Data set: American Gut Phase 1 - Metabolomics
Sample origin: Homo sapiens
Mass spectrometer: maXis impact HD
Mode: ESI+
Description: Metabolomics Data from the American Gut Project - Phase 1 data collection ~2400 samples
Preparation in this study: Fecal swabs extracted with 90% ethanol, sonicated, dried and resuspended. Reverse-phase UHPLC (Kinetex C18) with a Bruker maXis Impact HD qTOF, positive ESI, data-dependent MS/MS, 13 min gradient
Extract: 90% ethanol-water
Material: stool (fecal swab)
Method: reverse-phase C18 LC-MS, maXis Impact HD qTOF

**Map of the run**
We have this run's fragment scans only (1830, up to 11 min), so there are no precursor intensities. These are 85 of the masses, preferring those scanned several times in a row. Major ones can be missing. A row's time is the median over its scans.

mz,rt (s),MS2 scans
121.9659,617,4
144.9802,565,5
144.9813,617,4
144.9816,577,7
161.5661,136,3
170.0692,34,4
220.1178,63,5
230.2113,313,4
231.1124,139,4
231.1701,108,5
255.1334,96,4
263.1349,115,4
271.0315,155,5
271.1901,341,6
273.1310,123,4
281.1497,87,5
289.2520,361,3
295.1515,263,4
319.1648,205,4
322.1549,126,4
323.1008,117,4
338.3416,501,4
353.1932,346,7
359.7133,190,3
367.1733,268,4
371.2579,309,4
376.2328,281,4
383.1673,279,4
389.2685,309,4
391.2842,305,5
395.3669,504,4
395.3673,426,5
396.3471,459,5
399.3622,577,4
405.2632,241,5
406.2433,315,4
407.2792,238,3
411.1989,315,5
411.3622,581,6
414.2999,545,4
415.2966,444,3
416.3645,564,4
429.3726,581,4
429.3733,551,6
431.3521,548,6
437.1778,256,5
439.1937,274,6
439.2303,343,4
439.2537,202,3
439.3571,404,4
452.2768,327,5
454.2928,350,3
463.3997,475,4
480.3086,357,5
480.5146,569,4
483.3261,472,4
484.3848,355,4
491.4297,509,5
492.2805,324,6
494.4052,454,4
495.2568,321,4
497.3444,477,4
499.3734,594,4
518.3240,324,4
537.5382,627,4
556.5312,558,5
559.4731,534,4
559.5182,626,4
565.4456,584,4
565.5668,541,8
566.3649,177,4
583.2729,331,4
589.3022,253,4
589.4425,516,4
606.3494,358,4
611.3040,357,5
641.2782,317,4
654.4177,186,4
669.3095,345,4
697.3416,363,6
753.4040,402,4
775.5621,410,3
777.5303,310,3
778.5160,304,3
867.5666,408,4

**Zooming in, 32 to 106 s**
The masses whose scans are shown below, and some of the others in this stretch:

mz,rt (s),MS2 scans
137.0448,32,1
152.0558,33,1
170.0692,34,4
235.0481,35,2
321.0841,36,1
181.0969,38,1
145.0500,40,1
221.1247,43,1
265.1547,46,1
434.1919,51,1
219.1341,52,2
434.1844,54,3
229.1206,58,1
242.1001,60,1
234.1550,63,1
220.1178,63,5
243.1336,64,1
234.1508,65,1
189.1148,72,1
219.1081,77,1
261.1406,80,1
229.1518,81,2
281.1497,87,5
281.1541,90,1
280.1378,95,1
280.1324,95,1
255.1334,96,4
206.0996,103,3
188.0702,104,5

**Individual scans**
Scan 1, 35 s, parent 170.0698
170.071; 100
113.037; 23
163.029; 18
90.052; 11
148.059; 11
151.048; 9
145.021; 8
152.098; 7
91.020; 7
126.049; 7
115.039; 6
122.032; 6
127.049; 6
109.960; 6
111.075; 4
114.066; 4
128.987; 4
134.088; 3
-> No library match. No confident formula. Small ions: 115.039 C5H7O3+.

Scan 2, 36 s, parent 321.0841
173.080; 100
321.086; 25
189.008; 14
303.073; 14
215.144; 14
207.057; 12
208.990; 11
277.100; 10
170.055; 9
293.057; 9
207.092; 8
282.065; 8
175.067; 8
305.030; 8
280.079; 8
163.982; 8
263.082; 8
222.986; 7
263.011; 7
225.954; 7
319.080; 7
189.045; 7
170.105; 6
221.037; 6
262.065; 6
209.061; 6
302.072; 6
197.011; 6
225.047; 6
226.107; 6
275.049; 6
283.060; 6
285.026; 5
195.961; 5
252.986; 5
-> Tentative composition C16H14N2NaO4+.

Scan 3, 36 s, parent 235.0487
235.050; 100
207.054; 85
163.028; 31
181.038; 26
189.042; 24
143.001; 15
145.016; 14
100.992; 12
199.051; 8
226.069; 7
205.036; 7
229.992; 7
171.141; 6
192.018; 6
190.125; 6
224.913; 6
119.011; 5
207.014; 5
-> Likely metal adduct ion. Estimated probability 0.90.

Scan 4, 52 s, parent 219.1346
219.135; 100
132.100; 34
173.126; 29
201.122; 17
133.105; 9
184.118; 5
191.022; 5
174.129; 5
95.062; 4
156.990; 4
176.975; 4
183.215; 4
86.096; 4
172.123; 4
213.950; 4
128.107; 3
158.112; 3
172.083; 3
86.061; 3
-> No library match. No confident formula. Small ions: 128.107 C7H14NO+, 86.096 C5H12N+.

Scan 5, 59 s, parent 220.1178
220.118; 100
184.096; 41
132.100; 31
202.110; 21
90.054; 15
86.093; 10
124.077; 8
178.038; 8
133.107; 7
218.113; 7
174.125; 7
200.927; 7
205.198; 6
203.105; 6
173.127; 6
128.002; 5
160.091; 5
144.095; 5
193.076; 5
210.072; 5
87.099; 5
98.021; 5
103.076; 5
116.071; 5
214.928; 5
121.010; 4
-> Likely formula C9H17NO5 ([M+H]+, ion C9H18NO5+).

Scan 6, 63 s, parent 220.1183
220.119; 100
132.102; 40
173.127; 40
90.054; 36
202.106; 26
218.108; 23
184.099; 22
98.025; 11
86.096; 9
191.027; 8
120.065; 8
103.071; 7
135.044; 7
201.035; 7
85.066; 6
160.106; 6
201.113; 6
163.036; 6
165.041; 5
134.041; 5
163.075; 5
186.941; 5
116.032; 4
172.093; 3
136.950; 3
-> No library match. No confident formula. Precursor loses H2O to 202.106. Small ions: 132.102 C6H14NO2+, 120.065 C4H10NO3+, 90.054 C3H8NO2+, 86.096 C5H12N+. Commonly read as 86.096 (leucine or isoleucine immonium), though other structures fit.

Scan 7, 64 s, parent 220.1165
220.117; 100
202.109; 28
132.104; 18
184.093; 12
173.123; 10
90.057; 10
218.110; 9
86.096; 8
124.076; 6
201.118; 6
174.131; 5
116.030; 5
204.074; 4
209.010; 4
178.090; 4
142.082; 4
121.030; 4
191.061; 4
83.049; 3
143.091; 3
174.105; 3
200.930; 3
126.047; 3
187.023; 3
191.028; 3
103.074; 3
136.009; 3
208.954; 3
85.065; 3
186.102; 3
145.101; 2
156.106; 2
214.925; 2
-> Composition C9H18NO5+; not identified further. A better scan would help confirm this.

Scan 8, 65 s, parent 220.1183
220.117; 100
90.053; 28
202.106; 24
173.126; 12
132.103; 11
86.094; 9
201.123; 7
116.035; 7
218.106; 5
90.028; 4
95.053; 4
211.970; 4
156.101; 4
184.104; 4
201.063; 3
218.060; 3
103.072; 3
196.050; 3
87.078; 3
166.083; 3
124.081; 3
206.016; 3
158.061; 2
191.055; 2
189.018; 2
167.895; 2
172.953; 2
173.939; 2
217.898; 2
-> Tentative composition C9H18NO5+.

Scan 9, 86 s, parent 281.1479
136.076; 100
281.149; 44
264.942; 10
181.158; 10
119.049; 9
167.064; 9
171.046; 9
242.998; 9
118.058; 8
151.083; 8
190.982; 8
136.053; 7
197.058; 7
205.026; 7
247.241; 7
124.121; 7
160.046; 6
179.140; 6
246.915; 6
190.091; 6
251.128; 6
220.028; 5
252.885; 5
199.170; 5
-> Likely formula C14H20N2O4 ([M+H]+, ion C14H21N2O4+). A better scan would help confirm this. Estimated probability 0.83.
Fragment ions: m/z 119.049 C8H7O+; m/z 136.076 C8H10NO+; m/z 181.158 C12H21O+; m/z 281.149 precursor

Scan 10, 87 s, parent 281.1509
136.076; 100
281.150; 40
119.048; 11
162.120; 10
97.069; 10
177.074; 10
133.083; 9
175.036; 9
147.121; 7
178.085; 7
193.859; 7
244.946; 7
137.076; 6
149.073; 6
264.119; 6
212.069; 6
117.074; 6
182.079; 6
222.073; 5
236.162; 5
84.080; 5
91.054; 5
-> Likely formula C14H20N2O4 ([M+H]+, ion C14H21N2O4+). A better scan would help confirm this. Estimated probability 0.83.
Fragment ions: m/z 84.080 C5H10N+; m/z 91.054 C7H7+; m/z 119.048 C8H7O+; m/z 136.076 C8H10NO+; m/z 178.085 C10H12NO2+; m/z 281.150 precursor

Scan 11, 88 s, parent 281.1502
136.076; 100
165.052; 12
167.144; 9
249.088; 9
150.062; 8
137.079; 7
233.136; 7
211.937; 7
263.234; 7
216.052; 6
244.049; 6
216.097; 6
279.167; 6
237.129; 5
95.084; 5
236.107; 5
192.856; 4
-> Likely formula C14H20N2O4 ([M+H]+, ion C14H21N2O4+). Estimated probability 0.77.
Fragment ions: m/z 136.076 C8H10NO+

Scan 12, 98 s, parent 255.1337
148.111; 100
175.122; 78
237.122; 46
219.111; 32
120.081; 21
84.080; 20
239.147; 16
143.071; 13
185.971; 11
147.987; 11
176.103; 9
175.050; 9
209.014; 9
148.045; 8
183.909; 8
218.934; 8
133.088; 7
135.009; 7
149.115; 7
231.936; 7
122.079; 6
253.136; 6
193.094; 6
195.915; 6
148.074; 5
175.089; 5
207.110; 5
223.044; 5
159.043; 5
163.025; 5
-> Tentatively pyrraline, NC(CCCCn1c(C=O)ccc1CO)C(=O)O (C12H18N2O4, [M+H]+). Estimated probability 0.52.
Ranked candidates for C12H18N2O4 [M+H]+: pyrraline, NC(CCCCn1c(C=O)ccc1CO)C(=O)O: 0.52; something else: 0.48
Fragment ions: m/z 84.080 C5H10N+; m/z 120.081 C8H10N+; m/z 143.071 C10H9N+•; m/z 148.111 C10H14N+; m/z 159.043 C10H7O2+; m/z 175.050 C9H7N2O2+; m/z 175.122 C11H15N2+; m/z 219.111 C12H15N2O2+; m/z 237.122 C12H17N2O3+

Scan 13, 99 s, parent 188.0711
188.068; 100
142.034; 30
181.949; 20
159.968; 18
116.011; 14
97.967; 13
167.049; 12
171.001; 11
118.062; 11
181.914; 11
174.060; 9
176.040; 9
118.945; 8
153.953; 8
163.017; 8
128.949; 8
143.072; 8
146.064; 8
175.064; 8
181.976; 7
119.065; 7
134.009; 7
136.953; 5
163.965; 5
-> Composition C11H10NO2+; not identified further. A better scan would help confirm this. Some main peaks are unassigned, so the spectrum may be mixed.

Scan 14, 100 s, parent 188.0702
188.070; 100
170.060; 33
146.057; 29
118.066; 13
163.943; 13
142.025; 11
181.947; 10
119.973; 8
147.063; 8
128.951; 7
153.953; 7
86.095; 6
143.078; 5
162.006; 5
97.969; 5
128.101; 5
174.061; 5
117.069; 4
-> Composition C11H10NO2+; not identified further.

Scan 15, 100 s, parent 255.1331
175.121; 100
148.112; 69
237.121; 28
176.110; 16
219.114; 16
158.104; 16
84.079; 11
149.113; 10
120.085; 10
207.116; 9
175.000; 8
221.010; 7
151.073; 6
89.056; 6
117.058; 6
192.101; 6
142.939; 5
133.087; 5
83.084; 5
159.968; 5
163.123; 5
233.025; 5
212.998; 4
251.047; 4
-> Tentatively pyrraline, NC(CCCCn1c(C=O)ccc1CO)C(=O)O or a related isomer (C12H18N2O4, [M+H]+). A better scan would help confirm this. Estimated probability 0.69.
Ranked candidates for C12H18N2O4 [M+H]+: pyrraline, NC(CCCCn1c(C=O)ccc1CO)C(=O)O: 0.46; something else: 0.54
Fragment ions: m/z 83.084 C6H11+; m/z 148.112 C10H14N+; m/z 163.123 C10H15N2+; m/z 175.121 C11H15N2+; m/z 192.101 C11H14NO2+; m/z 237.121 C12H17N2O3+

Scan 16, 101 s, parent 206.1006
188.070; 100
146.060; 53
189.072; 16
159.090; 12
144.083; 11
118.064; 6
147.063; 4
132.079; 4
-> [M+H]+ of C11H12N2O2, probably Tryptophan, NC(Cc1c[nH]c2ccccc12)C(=O)O. What was isolated is the M+1 isotope of that ion. Estimated probability 0.79.

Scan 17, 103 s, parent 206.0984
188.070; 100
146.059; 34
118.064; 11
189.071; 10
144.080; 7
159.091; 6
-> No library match. No confident formula. Small ions: 144.080 C10H10N+, 118.064 C8H8N+.

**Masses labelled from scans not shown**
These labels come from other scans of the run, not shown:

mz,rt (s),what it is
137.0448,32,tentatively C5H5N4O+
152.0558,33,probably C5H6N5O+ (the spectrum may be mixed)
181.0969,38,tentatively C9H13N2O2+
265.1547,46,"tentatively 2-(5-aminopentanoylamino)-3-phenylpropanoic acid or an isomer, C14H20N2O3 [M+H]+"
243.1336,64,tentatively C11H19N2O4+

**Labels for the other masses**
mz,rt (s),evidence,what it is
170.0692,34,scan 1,no label
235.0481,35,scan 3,probably a metal adduct ion
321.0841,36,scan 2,tentatively C16H14N2NaO4+
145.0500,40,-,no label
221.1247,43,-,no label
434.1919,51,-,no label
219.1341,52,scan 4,no label
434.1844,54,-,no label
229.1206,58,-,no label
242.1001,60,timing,probably [M+Na]+ of the molecule that gives 220.1178 (C9H17NO5)
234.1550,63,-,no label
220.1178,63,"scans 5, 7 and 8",probably C9H17NO5 [M+H]+
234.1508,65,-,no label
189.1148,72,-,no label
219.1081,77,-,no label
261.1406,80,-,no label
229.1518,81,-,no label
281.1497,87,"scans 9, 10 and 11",probably C14H20N2O4 [M+H]+
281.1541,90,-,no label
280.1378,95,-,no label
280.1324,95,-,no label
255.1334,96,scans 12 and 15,"tentatively pyrraline, C12H18N2O4 [M+H]+"
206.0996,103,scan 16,perhaps an isotope peak of C11H13N2O2+
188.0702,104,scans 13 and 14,probably C11H10NO2+ (the spectrum may be mixed)

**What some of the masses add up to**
- At 63 s, 2 masses probably come from one molecule, C9H17NO5: 220.1178 [M+H]+ and 242.1001 [M+Na]+.